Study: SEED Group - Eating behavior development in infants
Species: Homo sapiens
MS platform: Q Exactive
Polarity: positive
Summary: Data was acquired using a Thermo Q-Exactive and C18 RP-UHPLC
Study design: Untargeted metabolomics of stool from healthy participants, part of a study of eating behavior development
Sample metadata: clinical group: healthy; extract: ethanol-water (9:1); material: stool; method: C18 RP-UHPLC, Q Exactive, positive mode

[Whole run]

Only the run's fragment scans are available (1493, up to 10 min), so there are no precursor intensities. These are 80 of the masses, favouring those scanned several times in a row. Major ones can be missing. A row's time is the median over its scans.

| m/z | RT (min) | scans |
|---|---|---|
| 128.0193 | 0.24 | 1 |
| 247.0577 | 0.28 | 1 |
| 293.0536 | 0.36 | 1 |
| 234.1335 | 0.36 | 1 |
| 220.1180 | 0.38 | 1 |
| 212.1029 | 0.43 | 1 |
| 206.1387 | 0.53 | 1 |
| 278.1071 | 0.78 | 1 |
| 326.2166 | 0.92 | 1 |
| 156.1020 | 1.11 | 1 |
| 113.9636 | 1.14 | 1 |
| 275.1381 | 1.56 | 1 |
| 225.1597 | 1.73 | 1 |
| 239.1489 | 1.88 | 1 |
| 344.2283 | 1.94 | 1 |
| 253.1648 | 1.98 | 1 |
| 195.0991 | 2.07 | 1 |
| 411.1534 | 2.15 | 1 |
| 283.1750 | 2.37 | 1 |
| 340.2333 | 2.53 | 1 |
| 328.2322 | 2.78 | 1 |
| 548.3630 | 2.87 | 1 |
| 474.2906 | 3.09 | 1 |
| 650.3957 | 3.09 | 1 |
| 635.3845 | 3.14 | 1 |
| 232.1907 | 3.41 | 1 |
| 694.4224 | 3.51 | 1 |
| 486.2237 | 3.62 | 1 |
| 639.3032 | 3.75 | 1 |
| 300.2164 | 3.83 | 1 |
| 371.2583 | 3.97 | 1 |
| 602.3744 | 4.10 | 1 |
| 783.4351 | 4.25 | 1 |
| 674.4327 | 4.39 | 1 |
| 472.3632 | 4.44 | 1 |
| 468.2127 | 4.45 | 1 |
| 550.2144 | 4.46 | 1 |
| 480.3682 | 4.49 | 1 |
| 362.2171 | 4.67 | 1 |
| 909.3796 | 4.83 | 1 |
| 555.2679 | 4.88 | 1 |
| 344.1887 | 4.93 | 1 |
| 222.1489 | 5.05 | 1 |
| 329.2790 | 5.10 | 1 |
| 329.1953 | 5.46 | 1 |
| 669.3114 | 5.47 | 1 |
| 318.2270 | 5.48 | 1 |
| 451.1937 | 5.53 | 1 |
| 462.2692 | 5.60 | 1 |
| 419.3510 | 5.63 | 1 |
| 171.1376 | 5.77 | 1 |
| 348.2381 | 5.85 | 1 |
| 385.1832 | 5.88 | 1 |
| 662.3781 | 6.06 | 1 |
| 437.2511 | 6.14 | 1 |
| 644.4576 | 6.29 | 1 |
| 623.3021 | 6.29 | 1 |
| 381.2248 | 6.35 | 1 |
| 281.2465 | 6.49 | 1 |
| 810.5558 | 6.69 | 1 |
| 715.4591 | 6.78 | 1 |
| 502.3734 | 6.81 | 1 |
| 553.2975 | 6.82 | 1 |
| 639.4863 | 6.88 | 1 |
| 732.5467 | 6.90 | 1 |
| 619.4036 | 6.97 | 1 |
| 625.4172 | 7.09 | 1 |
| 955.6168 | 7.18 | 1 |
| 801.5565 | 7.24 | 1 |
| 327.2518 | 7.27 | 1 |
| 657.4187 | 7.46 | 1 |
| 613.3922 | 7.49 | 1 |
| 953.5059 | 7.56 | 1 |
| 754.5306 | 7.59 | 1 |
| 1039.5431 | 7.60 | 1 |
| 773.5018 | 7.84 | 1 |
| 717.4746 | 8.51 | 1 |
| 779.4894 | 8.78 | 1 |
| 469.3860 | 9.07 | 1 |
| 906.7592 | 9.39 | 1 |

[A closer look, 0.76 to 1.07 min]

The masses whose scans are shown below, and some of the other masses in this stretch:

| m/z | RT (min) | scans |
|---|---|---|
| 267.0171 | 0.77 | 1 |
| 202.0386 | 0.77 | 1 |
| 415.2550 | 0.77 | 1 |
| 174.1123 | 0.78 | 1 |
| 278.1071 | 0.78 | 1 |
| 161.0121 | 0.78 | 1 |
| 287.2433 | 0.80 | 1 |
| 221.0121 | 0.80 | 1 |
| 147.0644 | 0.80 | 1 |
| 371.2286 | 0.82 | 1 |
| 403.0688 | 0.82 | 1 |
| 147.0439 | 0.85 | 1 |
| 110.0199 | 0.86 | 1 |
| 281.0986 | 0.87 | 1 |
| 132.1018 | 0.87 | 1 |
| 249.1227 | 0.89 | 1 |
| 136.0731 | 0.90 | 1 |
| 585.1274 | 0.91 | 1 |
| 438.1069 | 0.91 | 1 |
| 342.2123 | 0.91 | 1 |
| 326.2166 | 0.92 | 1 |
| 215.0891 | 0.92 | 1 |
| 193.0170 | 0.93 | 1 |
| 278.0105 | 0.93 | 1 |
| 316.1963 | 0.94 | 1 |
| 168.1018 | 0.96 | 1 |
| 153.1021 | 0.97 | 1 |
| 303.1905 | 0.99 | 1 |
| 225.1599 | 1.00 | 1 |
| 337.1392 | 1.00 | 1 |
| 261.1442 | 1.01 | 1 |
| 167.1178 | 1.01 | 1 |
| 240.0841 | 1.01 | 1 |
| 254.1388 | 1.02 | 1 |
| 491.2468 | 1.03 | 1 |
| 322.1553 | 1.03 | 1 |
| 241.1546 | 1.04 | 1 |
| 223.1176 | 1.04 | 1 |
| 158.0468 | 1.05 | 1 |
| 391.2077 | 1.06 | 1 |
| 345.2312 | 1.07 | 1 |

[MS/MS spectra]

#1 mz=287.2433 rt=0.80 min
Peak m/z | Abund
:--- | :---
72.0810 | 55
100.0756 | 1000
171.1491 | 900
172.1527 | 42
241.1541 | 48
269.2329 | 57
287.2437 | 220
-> Likely N1,N12-Diacetylspermine, CC(=O)NCCCNCCCCNCCCNC(C)=O (C14H30N4O2, [M+H]+). Confidence 0.73. Likely class: Carboximidic acids and derivatives.
Peak formulas, by exact mass: 72.0810 C4H10N+ | 100.0756 C5H10NO+ from *CCCNC(C)=O | 171.1491 C9H19N2O+ from *CCCCNCCCNC(C)=O | 269.2329 C14H29N4O+ | 287.2437 C14H31N4O2+ precursor
Possible structures for C14H30N4O2 [M+H]+ (probability): N1,N12-Diacetylspermine, CC(=O)NCCCNCCCCNCCCNC(C)=O (73%) | not listed (27%)

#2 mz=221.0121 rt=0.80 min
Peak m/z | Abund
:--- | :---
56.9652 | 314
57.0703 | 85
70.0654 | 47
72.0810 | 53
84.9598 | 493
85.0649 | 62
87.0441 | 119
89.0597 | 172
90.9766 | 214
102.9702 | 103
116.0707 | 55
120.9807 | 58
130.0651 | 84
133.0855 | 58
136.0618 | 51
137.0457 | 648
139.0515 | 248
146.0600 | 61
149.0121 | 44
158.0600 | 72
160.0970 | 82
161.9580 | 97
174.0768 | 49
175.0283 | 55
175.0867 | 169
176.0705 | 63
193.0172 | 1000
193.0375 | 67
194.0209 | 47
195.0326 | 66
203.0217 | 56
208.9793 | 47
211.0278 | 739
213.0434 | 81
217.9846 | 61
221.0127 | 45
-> Likely calcium adduct ion: CaC9H9O4+. Confidence 0.68.

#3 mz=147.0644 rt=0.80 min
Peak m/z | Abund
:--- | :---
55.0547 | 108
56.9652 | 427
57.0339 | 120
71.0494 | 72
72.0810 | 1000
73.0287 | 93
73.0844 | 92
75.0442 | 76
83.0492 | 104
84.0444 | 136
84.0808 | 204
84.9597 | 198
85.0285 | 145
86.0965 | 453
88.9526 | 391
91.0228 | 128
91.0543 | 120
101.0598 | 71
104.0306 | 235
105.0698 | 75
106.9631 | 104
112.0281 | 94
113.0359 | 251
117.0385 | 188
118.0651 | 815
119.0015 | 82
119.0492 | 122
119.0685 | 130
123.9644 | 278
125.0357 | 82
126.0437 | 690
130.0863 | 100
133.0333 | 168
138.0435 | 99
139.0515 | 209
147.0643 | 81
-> Precursor loses CH2O2 + H2O to 83.0492. Fragments with one fitting formula: 101.0598 C5H9O2+, 85.0285 C4H5O2+, 84.0808 C5H10N+, 84.0444 C4H6NO+, 83.0492 C5H7O+, 75.0442 C3H7O2+, 73.0287 C3H5O2+, 71.0494 C4H7O+, 57.0339 C3H5O+, 55.0547 C4H7+.

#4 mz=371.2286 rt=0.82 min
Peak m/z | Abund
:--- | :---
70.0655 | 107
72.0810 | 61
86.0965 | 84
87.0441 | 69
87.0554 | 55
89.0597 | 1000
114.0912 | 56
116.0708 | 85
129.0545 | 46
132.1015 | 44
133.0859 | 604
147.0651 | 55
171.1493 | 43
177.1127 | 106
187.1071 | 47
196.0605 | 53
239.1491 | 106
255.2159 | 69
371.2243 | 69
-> Fragments with one fitting formula: 116.0708 C5H10NO2+, 114.0912 C6H12NO+, 89.0597 C4H9O2+, 87.0554 C3H7N2O+, 87.0441 C4H7O2+, 86.0965 C5H12N+, 72.0810 C4H10N+, 70.0655 C4H8N+. Candidate ion formulas, none certain: C17H31N4O5+, score 0.32.

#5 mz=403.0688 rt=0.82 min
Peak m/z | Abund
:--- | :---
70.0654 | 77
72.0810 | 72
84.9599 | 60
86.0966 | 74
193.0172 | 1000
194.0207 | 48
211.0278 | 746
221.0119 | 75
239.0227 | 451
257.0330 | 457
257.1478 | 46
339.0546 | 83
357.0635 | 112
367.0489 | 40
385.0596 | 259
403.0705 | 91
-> Precursor loses H2O to 385.0596, CH2O2 to 357.0635. Fragments with one fitting formula: 86.0966 C5H12N+, 72.0810 C4H10N+, 70.0654 C4H8N+.

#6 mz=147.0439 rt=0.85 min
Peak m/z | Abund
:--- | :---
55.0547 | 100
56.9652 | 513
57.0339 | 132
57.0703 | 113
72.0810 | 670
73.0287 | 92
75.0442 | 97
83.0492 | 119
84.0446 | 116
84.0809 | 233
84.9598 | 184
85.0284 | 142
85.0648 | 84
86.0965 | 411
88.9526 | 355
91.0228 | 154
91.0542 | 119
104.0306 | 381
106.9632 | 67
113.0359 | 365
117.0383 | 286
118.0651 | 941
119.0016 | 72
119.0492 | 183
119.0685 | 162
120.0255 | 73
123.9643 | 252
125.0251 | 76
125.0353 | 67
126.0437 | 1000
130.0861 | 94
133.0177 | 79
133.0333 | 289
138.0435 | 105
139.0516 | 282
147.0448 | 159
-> Precursor loses CO to 119.0492. Fragments with one fitting formula: 91.0542 C7H7+, 85.0648 C5H9O+, 84.0809 C5H10N+, 84.0446 C4H6NO+, 83.0492 C5H7O+, 72.0810 C4H10N+, 57.0339 C3H5O+, 55.0547 C4H7+.

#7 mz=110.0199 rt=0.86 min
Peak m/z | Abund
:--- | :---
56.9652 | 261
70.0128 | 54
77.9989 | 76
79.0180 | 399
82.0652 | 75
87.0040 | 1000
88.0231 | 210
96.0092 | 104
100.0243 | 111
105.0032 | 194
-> Likely inorganic or metal-containing ion. A better scan would help confirm this. Confidence 0.89.

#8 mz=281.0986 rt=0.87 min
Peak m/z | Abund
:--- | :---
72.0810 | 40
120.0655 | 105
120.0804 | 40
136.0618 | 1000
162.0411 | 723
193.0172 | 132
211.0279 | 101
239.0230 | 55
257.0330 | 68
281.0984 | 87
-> Tentatively 3-hydroxy-2-(7H-purin-6-ylcarbamoylamino)butanoic acid, CC(O)C(NC(=O)Nc1ncnc2nc[nH]c12)C(=O)O (C10H12N6O4, [M+H]+). Confidence 0.63.
Peak formulas, by exact mass: 72.0810 C4H10N+ | 120.0655 C4H10NO3+ | 136.0618 C5H6N5+ | 162.0411 C6H4N5O+ | 281.0984 C10H13N6O4+ precursor
Possible structures for C10H12N6O4 [M+H]+ (probability): 3-hydroxy-2-(7H-purin-6-ylcarbamoylamino)butanoic acid, CC(O)C(NC(=O)Nc1ncnc2nc[nH]c12)C(=O)O (63%) | not listed (37%)

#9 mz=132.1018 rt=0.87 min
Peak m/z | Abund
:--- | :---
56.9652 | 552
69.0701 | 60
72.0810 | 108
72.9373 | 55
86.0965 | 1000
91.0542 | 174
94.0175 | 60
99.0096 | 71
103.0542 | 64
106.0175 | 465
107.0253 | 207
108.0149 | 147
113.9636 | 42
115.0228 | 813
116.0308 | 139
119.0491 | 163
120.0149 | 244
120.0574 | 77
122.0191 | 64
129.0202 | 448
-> Ion C6H14NO2+, likely [M+H]+ of C6H13NO2; structure open. Much of the strong signal is not assigned to this ion.

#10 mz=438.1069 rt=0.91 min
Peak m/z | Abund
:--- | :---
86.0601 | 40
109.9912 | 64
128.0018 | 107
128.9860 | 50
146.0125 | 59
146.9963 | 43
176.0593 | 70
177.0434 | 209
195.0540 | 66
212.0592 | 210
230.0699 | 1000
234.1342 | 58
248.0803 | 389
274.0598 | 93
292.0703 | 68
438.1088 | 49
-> Candidate ion formulas, none certain: C21H22NNaO6P+, score 0.18.

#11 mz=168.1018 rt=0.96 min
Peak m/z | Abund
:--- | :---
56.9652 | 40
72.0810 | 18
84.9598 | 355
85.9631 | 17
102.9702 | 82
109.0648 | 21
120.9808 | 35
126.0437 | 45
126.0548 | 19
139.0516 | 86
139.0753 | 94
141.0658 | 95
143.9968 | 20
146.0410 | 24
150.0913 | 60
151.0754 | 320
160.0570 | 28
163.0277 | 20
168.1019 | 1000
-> Ion C9H14NO2+, likely [M+H]+ of C9H13NO2; structure open.

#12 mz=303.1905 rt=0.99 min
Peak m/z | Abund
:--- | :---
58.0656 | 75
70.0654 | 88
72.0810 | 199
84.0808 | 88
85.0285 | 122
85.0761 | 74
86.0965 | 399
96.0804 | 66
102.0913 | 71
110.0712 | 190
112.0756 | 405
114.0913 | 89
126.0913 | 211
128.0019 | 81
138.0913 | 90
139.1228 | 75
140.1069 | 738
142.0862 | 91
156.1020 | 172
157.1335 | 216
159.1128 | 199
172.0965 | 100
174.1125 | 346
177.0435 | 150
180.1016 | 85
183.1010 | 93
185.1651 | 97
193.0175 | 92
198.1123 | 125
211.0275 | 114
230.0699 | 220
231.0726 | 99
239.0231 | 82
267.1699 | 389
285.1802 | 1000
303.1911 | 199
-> Best ion formula, uncertain: C14H27N2O5+. Confidence 0.67.
Peak formulas, by exact mass: 58.0656 C3H8N+ | 70.0654 C4H8N+ | 72.0810 C4H10N+ | 84.0808 C5H10N+ | 85.0285 C4H5O2+ | 85.0761 C4H9N2+ | 86.0965 C5H12N+ | 96.0804 C6H10N+ | 102.0913 C5H12NO+ | 112.0756 C6H10NO+ | 114.0913 C6H12NO+ | 126.0913 C7H12NO+ | 138.0913 C8H12NO+ | 139.1228 C8H15N2+ | 140.1069 C8H14NO+ | 142.0862 C7H12NO2+ | 156.1020 C8H14NO2+ | 157.1335 C8H17N2O+ | 159.1128 C7H15N2O2+ | 172.0965 C8H14NO3+ | 174.1125 C8H16NO3+ | 183.1010 C10H15O3+ | 185.1651 C10H21N2O+ | 198.1123 C10H16NO3+ | 267.1699 C14H23N2O3+ | 285.1802 C14H25N2O4+ | 303.1911 C14H27N2O5+ precursor

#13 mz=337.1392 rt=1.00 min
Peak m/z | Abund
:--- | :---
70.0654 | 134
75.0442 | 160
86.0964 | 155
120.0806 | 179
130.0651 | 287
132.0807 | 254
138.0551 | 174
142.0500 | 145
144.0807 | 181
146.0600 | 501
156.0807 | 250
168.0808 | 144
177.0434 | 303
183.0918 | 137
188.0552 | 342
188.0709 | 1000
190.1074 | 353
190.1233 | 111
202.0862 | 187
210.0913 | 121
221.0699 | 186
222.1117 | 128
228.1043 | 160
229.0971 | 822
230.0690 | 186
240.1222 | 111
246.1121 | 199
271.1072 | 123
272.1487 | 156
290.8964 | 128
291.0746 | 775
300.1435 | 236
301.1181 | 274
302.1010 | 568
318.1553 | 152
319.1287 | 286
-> Ion C16H21N2O6+, likely [M+H]+ of C16H20N2O6; structure open. Confidence 0.95.
Peak formulas, by exact mass: 70.0654 C4H8N+ | 75.0442 C3H7O2+ | 86.0964 C5H12N+ | 120.0806 C8H10N+ | 130.0651 C9H8N+ | 132.0807 C9H10N+ | 138.0551 C7H8NO2+ | 142.0500 C6H8NO3+ | 144.0807 C10H10N+ | 146.0600 C9H8NO+ | 156.0807 C11H10N+ | 168.0808 C12H10N+ | 183.0918 C12H11N2+ | 188.0552 C7H10NO5+ | 188.0709 C11H10NO2+ | 190.1074 C8H16NO4+ | 190.1233 C12H16NO+ | 202.0862 C12H12NO2+ | 210.0913 C14H12NO+ | 222.1117 C12H16NO3+ | 229.0971 C13H13N2O2+ | 230.0690 C12H10N2O3+• | 240.1222 C12H18NO4+ | 246.1121 C14H16NO3+ | 271.1072 C15H15N2O3+ | 291.0746 C14H13NO6+• | 301.1181 C16H17N2O4+ | 302.1010 C16H16NO5+ | 319.1287 C16H19N2O5+

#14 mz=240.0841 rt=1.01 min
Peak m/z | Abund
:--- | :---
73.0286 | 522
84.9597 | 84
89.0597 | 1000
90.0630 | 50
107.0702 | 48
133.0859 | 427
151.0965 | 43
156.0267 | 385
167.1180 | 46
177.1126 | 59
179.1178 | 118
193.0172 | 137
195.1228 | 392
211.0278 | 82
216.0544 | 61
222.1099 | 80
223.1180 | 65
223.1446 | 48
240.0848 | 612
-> Composition C9H15NNaO5+; not identified further. This ion alone may not settle the call. Confidence 0.93.
Peak formulas, by exact mass: 73.0286 C3H5O2+ | 89.0597 C4H9O2+ | 107.0702 C4H11O3+ | 156.0267 C4H7NNaO4+ | 240.0848 C9H15NNaO5+ precursor

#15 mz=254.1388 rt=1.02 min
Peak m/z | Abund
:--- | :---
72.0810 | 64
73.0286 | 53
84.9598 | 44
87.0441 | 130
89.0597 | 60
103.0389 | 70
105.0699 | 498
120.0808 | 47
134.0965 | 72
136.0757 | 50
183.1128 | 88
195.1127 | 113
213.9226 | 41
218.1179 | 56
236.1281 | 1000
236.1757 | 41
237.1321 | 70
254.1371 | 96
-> Ion C13H20NO4+, likely [M+H]+ of C13H19NO4; structure open. Confidence 0.94. Likely class: Benzene and substituted derivatives.
Peak formulas, by exact mass: 72.0810 C4H10N+ | 73.0286 C3H5O2+ | 87.0441 C4H7O2+ | 89.0597 C4H9O2+ | 103.0389 C4H7O3+ | 105.0699 C8H9+ | 120.0808 C8H10N+ | 134.0965 C9H12N+ | 136.0757 C8H10NO+ | 218.1179 C13H16NO2+ | 236.1281 C13H18NO3+ | 254.1371 C13H20NO4+ precursor

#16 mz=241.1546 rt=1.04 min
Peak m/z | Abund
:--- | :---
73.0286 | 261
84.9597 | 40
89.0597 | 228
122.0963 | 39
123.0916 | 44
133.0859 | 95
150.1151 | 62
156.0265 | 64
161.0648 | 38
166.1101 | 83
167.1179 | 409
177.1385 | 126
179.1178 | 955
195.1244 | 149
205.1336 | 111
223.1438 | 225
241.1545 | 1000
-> Ion C12H21N2O3+, likely [M+H]+ of C12H20N2O3; structure open. Confidence 0.76.
Peak formulas, by exact mass: 73.0286 C3H5O2+ | 122.0963 C8H12N+ | 123.0916 C7H11N2+ | 167.1179 C9H15N2O+ | 177.1385 C11H17N2+ | 179.1178 C10H15N2O+ | 195.1244 C11H17NO2+• | 205.1336 C12H17N2O+ | 223.1438 C12H19N2O2+ | 241.1545 C12H21N2O3+ precursor

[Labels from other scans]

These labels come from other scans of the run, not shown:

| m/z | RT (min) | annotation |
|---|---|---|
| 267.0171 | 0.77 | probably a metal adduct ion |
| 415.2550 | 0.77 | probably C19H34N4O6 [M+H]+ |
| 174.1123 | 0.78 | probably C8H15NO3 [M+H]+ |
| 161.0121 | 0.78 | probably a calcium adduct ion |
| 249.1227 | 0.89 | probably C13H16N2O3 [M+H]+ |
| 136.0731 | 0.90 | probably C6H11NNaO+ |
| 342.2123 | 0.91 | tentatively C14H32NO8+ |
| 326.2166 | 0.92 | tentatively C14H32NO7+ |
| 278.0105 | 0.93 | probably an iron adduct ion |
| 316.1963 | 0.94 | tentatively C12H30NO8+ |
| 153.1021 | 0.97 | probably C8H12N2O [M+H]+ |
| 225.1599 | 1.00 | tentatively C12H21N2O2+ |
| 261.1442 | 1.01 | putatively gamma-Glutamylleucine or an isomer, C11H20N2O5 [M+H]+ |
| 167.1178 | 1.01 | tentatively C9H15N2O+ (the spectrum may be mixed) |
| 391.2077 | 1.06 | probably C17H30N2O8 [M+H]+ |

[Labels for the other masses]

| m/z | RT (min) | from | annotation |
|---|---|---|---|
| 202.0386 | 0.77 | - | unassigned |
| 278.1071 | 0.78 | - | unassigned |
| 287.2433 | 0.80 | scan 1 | likely N1,N12-Diacetylspermine, C14H30N4O2 [M+H]+ |
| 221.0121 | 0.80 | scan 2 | probably a calcium adduct ion |
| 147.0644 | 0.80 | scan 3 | unassigned |
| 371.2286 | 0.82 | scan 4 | unassigned |
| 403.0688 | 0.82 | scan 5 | unassigned |
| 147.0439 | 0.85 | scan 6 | unassigned |
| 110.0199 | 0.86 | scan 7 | probably an inorganic or metal-containing ion |
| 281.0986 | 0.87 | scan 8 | tentatively 3-hydroxy-2-(7H-purin-6-ylcarbamoylamino)butanoic acid, C10H12N6O4 [M+H]+ |
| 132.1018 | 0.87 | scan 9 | probably C6H13NO2 [M+H]+ (the spectrum may be mixed) |
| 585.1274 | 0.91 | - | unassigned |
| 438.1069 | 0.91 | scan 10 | unassigned |
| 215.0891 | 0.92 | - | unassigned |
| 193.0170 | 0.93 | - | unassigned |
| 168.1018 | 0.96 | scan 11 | probably C9H13NO2 [M+H]+ |
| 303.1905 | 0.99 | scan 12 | tentatively C14H27N2O5+ |
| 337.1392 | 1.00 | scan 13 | probably C16H20N2O6 [M+H]+ |
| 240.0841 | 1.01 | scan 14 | probably C9H15NNaO5+ |
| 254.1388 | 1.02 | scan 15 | probably C13H19NO4 [M+H]+ |
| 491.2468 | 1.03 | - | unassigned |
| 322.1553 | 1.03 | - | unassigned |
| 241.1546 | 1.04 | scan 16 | probably C12H20N2O3 [M+H]+ |
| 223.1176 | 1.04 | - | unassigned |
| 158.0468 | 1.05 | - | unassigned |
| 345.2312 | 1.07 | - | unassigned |